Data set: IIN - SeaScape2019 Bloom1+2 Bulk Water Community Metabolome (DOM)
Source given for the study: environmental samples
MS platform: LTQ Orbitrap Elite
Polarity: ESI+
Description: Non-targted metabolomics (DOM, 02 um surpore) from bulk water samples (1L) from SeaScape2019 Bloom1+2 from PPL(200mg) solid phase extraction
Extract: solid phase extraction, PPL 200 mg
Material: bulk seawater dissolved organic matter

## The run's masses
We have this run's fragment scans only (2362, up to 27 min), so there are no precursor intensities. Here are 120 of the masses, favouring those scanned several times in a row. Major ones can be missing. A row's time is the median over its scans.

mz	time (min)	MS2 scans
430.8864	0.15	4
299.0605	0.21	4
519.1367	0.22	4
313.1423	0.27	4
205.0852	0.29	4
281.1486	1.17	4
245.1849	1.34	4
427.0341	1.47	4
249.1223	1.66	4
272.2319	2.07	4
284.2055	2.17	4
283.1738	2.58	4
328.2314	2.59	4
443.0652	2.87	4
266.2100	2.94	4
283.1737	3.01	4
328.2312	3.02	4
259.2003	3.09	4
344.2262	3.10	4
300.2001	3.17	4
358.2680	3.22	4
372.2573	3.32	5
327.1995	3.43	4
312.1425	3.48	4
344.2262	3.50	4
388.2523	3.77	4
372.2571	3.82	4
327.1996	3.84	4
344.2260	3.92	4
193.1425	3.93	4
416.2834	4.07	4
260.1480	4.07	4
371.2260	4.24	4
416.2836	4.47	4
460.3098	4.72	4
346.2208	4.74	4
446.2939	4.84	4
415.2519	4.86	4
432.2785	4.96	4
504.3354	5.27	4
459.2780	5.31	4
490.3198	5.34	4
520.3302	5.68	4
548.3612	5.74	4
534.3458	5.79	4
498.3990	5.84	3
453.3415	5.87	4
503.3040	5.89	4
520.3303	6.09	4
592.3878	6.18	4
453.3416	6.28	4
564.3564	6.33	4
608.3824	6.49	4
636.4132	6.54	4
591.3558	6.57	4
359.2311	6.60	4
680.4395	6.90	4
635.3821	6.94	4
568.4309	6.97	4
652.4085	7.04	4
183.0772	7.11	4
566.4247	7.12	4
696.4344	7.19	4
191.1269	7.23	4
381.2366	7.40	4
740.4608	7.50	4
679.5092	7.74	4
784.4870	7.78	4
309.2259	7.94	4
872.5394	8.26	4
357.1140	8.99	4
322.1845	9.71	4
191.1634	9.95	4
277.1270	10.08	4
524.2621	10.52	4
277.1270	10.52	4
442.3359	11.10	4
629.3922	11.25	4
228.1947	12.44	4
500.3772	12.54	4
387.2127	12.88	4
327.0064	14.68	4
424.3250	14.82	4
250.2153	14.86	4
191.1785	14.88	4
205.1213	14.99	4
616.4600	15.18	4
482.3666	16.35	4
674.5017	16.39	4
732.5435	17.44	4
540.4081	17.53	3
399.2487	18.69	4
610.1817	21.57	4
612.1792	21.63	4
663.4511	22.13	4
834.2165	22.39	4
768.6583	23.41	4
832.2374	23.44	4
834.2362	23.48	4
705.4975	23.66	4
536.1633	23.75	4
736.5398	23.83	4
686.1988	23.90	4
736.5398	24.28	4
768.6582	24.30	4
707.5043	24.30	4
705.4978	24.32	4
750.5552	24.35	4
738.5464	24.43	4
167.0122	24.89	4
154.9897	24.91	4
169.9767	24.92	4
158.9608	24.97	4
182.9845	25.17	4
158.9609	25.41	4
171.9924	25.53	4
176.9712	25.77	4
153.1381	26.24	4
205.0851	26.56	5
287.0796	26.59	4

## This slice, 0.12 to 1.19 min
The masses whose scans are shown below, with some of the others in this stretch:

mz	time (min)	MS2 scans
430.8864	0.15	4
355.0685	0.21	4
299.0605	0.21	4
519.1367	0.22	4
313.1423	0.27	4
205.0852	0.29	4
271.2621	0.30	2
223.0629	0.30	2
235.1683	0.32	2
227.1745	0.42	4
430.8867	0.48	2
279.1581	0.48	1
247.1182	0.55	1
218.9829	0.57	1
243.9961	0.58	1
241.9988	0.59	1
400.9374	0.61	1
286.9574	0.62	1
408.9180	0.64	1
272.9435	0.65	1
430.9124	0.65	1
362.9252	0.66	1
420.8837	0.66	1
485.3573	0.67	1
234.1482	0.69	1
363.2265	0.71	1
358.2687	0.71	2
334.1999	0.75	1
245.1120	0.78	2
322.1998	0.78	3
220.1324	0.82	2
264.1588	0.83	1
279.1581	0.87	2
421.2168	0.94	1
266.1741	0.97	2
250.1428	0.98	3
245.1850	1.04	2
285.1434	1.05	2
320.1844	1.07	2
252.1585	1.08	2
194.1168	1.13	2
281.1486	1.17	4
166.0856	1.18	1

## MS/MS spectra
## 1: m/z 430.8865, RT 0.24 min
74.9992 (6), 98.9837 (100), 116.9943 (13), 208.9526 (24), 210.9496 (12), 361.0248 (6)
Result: Reads as inorganic or metal-containing ion. Estimated probability 0.80.

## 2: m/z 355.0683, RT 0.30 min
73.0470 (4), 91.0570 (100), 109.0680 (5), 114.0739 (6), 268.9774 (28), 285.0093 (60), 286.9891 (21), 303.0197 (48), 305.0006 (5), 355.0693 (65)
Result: Reads as siloxane background ion. This scan alone may not settle the call. Estimated probability 0.93.

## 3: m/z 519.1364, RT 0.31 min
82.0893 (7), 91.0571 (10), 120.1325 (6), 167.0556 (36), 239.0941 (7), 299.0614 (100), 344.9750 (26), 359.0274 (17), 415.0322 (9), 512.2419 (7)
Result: Reads as siloxane background ion. Estimated probability 0.95.

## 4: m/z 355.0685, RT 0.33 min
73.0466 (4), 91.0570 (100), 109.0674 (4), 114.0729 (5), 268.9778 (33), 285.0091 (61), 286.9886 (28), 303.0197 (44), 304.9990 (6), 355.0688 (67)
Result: Reads as siloxane background ion. This scan alone may not settle the call. Estimated probability 0.93.

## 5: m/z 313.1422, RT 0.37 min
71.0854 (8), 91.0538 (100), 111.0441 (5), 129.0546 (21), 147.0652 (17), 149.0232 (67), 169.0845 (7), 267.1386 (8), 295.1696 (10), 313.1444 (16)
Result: Tentatively Benzyl butyl phthalate, CCCCOC(=O)c1ccccc1C(=O)OCc1ccccc1 or a related isomer (C19H20O4, [M+H]+). Estimated probability 0.53. Class: Benzene and substituted derivatives.
Annotated peaks:
  71.0854 C5H11+
  91.0538 C7H7+
  111.0441 C6H7O2+
  129.0546 C6H9O3+
  147.0652 C6H11O4+
  149.0232 C8H5O3+
  313.1444 C19H21O4+ (precursor)

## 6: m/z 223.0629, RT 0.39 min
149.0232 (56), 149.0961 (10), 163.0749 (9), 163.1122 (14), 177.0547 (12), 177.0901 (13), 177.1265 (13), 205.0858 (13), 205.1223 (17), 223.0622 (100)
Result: Reads as calcium adduct ion (CaC10H15O3+). Estimated probability 0.53.

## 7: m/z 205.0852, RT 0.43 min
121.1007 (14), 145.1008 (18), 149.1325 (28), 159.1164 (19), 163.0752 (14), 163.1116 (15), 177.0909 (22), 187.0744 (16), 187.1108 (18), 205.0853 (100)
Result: Composition C12H13O3+; not identified further. Estimated probability 0.99.
Annotated peaks:
  121.1007 C9H13+ loss of C3O3
  163.0752 C10H11O2+ loss of C2H2O
  177.0909 C11H13O2+ loss of CO
  187.0744 C12H11O2+ loss of H2O
  205.0853 C12H13O3+ (precursor)

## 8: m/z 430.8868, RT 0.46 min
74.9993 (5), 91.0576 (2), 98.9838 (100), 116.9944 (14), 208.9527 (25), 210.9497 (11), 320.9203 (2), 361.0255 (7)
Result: Reads as inorganic or metal-containing ion. Estimated probability 0.80.

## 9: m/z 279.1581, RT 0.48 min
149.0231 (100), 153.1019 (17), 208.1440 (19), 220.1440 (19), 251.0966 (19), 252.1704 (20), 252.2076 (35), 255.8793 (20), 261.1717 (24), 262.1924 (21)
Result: Tentative composition C16H23O4+.

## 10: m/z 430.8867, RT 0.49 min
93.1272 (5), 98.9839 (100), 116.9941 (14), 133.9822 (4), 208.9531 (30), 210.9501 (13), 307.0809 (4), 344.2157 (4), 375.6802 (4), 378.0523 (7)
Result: Reads as inorganic or metal-containing ion. Estimated probability 0.80.

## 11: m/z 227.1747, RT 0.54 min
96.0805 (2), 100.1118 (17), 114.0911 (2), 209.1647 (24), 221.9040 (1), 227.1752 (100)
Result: [M+H]+ of C12H22N2O2; best candidate, uncertain: 1,8-diazacyclotetradecane-2,7-dione, O=C1CCCCC(=O)NCCCCCCN1. Estimated probability 0.62.
Annotated peaks:
  96.0805 C6H10N+
  100.1118 C6H14N+
  114.0911 C6H12NO+
  209.1647 C12H21N2O+ loss of H2O
  227.1752 C12H23N2O2+ (precursor)
Possible structures for C12H22N2O2 [M+H]+ (probability):
  1,8-diazacyclotetradecane-2,7-dione, O=C1CCCCC(=O)NCCCCCCN1 (62%)
  none of these (38%)

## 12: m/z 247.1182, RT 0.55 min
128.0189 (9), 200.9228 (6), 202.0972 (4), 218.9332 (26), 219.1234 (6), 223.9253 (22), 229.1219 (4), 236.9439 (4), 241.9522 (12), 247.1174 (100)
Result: Losses from the precursor: CO to 219.1234, CH3NO to 202.0972.

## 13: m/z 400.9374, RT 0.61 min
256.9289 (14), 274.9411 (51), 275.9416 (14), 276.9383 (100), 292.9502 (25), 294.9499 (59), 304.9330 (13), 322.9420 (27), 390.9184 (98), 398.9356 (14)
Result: Reads as inorganic or metal-containing ion. Estimated probability 0.80.

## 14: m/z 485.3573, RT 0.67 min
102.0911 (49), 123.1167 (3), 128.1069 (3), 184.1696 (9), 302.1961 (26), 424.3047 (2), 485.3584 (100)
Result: Likely CC1(C)CC(OC(=O)CCC(=O)OC2CC(C)(C)N(CCO)C(C)(C)C2)CC(C)(C)N1CCO (C26H48N2O6, [M+H]+). Estimated probability 0.72. Class: Piperidines.
Annotated peaks:
  102.0911 C5H12NO+
  123.1167 C9H15+
  128.1069 C7H14NO+
  184.1696 C11H22NO+ (piece *C1CC(C)(C)N(CCO)C(C)(C)C1)
  302.1961 C15H28NO5+ (piece *OC(=O)CCC(=O)OC1CC(C)(C)N(CCO)C(C)(C)C1)
  485.3584 C26H49N2O6+ (precursor)
Possible structures for C26H48N2O6 [M+H]+ (probability):
  CC1(C)CC(OC(=O)CCC(=O)OC2CC(C)(C)N(CCO)C(C)(C)C2)CC(C)(C)N1CCO (72%)
  CCON1C(C)(C)CC(OC(=O)CCC(=O)OC2CC(C)(C)N(OCC)C(C)(C)C2)CC1(C)C (4%)
  none of these (24%)

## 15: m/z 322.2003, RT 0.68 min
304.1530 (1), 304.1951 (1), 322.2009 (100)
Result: Tentative composition C18H28NO4+. This scan alone may not settle the call.

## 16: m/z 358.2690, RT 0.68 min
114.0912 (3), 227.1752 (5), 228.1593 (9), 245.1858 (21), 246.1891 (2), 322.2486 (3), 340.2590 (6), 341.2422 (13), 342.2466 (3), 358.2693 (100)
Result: Likely 6-[6-(6-aminohexanoylamino)hexanoylamino]hexanoic acid, NCCCCCC(=O)NCCCCCC(=O)NCCCCCC(=O)O (C18H35N3O4, [M+H]+). Estimated probability 0.78.
Annotated peaks:
  114.0912 C6H12NO+ (piece *C(=O)CCCCCN)
  227.1752 C12H23N2O2+ (piece *C(=O)CCCCCNC(=O)CCCCCN)
  228.1593 C12H22NO3+ (piece *CCCCCC(=O)NCCCCCC(=O)O)
  245.1858 C12H25N2O3+ (piece *NCCCCCC(=O)NCCCCCC(=O)O)
  322.2486 C18H32N3O2+ loss of 2 H2O
  340.2590 C18H34N3O3+ loss of H2O
  341.2422 C18H33N2O4+ loss of NH3
  358.2693 C18H36N3O4+ (precursor)
Possible structures for C18H35N3O4 [M+H]+ (probability):
  6-[6-(6-aminohexanoylamino)hexanoylamino]hexanoic acid, NCCCCCC(=O)NCCCCCC(=O)NCCCCCC(=O)O (78%)
  none of these (22%)

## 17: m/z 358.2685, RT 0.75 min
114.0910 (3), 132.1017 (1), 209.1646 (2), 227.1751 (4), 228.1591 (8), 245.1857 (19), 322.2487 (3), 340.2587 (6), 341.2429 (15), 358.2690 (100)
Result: Likely 6-[6-(6-aminohexanoylamino)hexanoylamino]hexanoic acid, NCCCCCC(=O)NCCCCCC(=O)NCCCCCC(=O)O (C18H35N3O4, [M+H]+). Estimated probability 0.78.
Annotated peaks:
  114.0910 C6H12NO+ (piece *C(=O)CCCCCN)
  132.1017 C6H14NO2+ (piece *NCCCCCC(=O)O)
  209.1646 C12H21N2O+
  227.1751 C12H23N2O2+ (piece *C(=O)CCCCCNC(=O)CCCCCN)
  228.1591 C12H22NO3+ (piece *CCCCCC(=O)NCCCCCC(=O)O)
  245.1857 C12H25N2O3+ (piece *NCCCCCC(=O)NCCCCCC(=O)O)
  322.2487 C18H32N3O2+ loss of 2 H2O
  340.2587 C18H34N3O3+ loss of H2O
  341.2429 C18H33N2O4+ loss of NH3
  358.2690 C18H36N3O4+ (precursor)
Possible structures for C18H35N3O4 [M+H]+ (probability):
  6-[6-(6-aminohexanoylamino)hexanoylamino]hexanoic acid, NCCCCCC(=O)NCCCCCC(=O)NCCCCCC(=O)O (78%)
  none of these (22%)

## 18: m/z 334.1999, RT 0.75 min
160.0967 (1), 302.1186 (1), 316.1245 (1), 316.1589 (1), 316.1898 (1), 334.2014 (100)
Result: Ion C19H28NO4+, likely [M+H]+ of C19H27NO4; structure open.

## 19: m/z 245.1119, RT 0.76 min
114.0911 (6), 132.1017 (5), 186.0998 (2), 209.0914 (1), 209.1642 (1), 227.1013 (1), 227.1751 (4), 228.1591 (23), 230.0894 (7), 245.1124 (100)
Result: Tentative composition C10H17N2O5+. This spectrum alone may not be enough to confirm it.

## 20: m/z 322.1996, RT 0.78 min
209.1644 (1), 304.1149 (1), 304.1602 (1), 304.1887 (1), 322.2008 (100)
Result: Tentative composition C18H28NO4+.

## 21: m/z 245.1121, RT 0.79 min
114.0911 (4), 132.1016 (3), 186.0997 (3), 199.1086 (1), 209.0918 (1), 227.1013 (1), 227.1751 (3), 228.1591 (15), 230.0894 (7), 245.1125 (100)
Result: Tentative composition C10H17N2O5+. This spectrum alone may not be enough to confirm it.

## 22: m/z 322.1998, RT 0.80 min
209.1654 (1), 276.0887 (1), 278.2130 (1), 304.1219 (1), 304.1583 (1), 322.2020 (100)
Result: Tentative composition C18H28NO4+.

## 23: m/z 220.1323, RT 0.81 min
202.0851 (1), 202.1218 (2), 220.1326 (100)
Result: Composition C13H18NO2+; not identified further. This scan alone may not settle the call. Estimated probability 0.91.
Annotated peaks:
  202.1218 C13H16NO+ loss of H2O
  220.1326 C13H18NO2+ (precursor)

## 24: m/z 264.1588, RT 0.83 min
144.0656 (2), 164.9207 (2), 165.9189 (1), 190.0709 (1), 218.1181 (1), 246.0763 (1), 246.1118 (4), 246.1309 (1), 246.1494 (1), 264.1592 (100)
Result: Tentative composition C15H22NO3+. This spectrum alone may not be enough to confirm it.

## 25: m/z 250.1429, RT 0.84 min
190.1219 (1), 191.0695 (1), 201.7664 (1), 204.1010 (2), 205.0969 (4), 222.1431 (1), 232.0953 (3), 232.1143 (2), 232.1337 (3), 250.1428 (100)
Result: Tentative composition C14H20NO3+.

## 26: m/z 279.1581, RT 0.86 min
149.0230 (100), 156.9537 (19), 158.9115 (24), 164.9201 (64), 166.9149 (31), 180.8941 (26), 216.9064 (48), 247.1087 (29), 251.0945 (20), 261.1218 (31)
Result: Composition C16H23O4+; not identified further.

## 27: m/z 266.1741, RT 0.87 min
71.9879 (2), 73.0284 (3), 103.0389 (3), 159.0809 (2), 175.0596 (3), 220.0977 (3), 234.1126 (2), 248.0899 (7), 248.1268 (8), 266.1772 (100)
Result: By mass alone: 103.0389 C4H7O3+, 73.0284 C3H5O2+.

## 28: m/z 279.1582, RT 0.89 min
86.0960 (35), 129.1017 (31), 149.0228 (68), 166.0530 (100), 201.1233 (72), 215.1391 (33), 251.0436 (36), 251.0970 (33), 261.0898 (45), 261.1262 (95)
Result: By mass alone: 129.1017 C6H13N2O+, 86.0960 C5H12N+. Often a marker: 86.0960 (leucine or isoleucine immonium); isomers are possible.

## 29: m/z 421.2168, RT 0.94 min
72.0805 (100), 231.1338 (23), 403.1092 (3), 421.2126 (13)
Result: By mass alone: 72.0805 C4H10N+. Candidate ion formulas, none certain: C19H37N2O4S2+, score 0.13; C18H33N2O9+, score 0.11.

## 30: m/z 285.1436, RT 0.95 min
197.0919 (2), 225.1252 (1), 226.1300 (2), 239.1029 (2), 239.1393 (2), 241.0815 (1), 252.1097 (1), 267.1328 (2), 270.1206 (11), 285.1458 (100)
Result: Losses from the precursor: H2O to 267.1328, CH2O2 to 239.1393, C2H6O to 239.1029. Candidate ion formulas, none certain: C13H21N2O5+, score 0.83. The first would be C13H20N2O5 as [M+H]+. Under C13H21N2O5+: fragments: 267.1328 C13H19N2O4+, 241.0815 C10H13N2O5+, 239.1393 C12H19N2O3+, 239.1029 C11H15N2O4+, 197.0919 C9H13N2O3+. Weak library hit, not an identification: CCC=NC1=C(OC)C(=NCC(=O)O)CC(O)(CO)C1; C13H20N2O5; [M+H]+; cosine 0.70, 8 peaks.

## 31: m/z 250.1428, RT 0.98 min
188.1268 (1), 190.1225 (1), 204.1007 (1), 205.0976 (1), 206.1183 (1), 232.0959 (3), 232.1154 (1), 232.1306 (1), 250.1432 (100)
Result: Tentative composition C14H20NO3+. This spectrum alone may not be enough to confirm it.

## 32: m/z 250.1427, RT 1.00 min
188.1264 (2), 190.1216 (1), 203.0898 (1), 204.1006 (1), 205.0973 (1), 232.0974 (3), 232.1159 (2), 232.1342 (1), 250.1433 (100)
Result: Tentative composition C14H20NO3+. This spectrum alone may not be enough to confirm it.

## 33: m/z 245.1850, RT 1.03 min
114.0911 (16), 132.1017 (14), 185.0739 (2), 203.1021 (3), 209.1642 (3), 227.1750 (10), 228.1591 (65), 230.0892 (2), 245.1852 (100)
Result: Likely N-(6-aminohexanoyl)-6-aminohexanoic acid, NCCCCCC(=O)NCCCCCC(=O)O (C12H24N2O3, [M+H]+). Estimated probability 0.72. Class: Fatty Acyls.
Annotated peaks:
  114.0911 C6H12NO+ (piece *C(=O)CCCCCN)
  132.1017 C6H14NO2+ (piece *NCCCCCC(=O)O)
  209.1642 C12H21N2O+ loss of 2 H2O
  227.1750 C12H23N2O2+ loss of H2O
  228.1591 C12H22NO3+ loss of NH3
  245.1852 C12H25N2O3+ (precursor)
Possible structures for C12H24N2O3 [M+H]+ (probability):
  N-(6-aminohexanoyl)-6-aminohexanoic acid, NCCCCCC(=O)NCCCCCC(=O)O (72%)
  none of these (28%)

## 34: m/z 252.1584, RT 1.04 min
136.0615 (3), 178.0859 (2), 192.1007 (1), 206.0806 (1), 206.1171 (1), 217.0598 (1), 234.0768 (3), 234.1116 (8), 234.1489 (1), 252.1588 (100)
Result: Tentative composition C14H22NO3+.

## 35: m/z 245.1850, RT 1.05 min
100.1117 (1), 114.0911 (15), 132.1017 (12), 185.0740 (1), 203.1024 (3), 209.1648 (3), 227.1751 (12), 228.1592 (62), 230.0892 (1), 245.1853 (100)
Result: Likely N-(6-aminohexanoyl)-6-aminohexanoic acid, NCCCCCC(=O)NCCCCCC(=O)O (C12H24N2O3, [M+H]+). Estimated probability 0.73.
Annotated peaks:
  114.0911 C6H12NO+ (piece *C(=O)CCCCCN)
  132.1017 C6H14NO2+ (piece *NCCCCCC(=O)O)
  209.1648 C12H21N2O+ loss of 2 H2O
  227.1751 C12H23N2O2+ loss of H2O
  228.1592 C12H22NO3+ loss of NH3
  245.1853 C12H25N2O3+ (precursor)
Possible structures for C12H24N2O3 [M+H]+ (probability):
  N-(6-aminohexanoyl)-6-aminohexanoic acid, NCCCCCC(=O)NCCCCCC(=O)O (73%)
  none of these (27%)

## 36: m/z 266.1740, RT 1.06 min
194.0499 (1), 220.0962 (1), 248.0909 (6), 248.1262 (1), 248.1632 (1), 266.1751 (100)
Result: Ion C15H24NO3+, likely [M+H]+ of C15H23NO3; structure open.

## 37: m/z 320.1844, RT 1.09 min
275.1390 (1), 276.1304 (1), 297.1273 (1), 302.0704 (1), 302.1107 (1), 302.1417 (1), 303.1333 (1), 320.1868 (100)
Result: Tentative composition C18H26NO4+. This spectrum alone may not be enough to confirm it.

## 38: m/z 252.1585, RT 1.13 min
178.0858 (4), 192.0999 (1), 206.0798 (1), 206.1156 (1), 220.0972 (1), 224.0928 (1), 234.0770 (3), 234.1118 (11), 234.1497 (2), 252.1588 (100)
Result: Tentative composition C14H22NO3+. This spectrum alone may not be enough to confirm it.

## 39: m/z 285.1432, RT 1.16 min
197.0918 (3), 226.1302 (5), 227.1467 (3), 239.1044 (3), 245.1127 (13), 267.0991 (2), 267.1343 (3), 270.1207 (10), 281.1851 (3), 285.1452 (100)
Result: Tentative composition C13H21N2O5+. This spectrum alone may not be enough to confirm it. Estimated probability 0.78.
Annotated peaks:
  197.0918 C9H13N2O3+ loss of C4H8O2
  226.1302 C11H18N2O3+•
  245.1127 C10H17N2O5+ loss of C3H4
  267.1343 C13H19N2O4+ loss of H2O
  270.1207 C12H18N2O5+•
  285.1452 C13H21N2O5+ (precursor)
Possible structures for C13H20N2O5 [M+H]+ (probability):
  Palythene, CC=CNC1=C(OC)C(=NCC(=O)O)CC(O)(CO)C1 (23%)
  none of these (77%)

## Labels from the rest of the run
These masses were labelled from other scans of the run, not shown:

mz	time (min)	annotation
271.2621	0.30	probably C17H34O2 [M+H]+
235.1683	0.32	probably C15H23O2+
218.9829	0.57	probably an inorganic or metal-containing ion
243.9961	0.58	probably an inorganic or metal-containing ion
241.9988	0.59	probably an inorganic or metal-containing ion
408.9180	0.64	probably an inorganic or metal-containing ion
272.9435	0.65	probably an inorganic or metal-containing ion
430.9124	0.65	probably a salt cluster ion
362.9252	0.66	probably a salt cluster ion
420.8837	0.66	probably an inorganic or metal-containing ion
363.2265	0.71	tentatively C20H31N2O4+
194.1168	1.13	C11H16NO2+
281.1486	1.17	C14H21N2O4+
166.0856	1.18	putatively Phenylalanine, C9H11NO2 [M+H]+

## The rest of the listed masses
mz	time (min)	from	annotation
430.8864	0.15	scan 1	probably an inorganic or metal-containing ion
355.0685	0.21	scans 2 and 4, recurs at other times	probably a siloxane background ion (perhaps background, or a peak's tail)
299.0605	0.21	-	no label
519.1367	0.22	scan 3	probably a siloxane background ion
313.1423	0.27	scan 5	tentatively Benzyl butyl phthalate or an isomer, C19H20O4 [M+H]+, usually a lab contaminant
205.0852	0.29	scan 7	C12H13O3+
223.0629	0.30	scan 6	probably a calcium adduct ion
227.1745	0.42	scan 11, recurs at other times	tentatively 1,8-diazacyclotetradecane-2,7-dione, C12H22N2O2 [M+H]+, usually a lab contaminant (perhaps background, or a peak's tail)
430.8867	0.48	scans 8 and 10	probably an inorganic or metal-containing ion
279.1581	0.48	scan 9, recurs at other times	tentatively C16H23O4+ (perhaps background, or a peak's tail)
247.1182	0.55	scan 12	no label
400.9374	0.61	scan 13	probably an inorganic or metal-containing ion
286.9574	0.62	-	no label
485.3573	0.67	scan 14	likely CC1(C)CC(OC(=O)CCC(=O)OC2CC(C)(C)N(CCO)C(C)(C)C2)CC(C)(C)N1CCO, C26H48N2O6 [M+H]+, usually a lab contaminant
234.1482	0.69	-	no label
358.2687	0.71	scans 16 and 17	likely 6-[6-(6-aminohexanoylamino)hexanoylamino]hexanoic acid, C18H35N3O4 [M+H]+, usually a lab contaminant
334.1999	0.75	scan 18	probably C19H27NO4 [M+H]+
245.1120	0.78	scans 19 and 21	tentatively C10H17N2O5+
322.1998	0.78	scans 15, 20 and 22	tentatively C18H28NO4+
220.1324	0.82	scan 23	probably C13H18NO2+
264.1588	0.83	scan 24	tentatively C15H22NO3+
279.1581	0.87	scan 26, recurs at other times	probably C16H23O4+ (perhaps background, or a peak's tail)
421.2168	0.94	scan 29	no label
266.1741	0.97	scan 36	probably C15H23NO3 [M+H]+
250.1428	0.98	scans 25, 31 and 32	tentatively C14H20NO3+
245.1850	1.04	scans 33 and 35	likely N-(6-aminohexanoyl)-6-aminohexanoic acid, C12H24N2O3 [M+H]+, usually a lab contaminant
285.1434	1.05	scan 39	tentatively C13H21N2O5+
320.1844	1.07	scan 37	tentatively C18H26NO4+
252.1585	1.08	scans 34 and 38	tentatively C14H22NO3+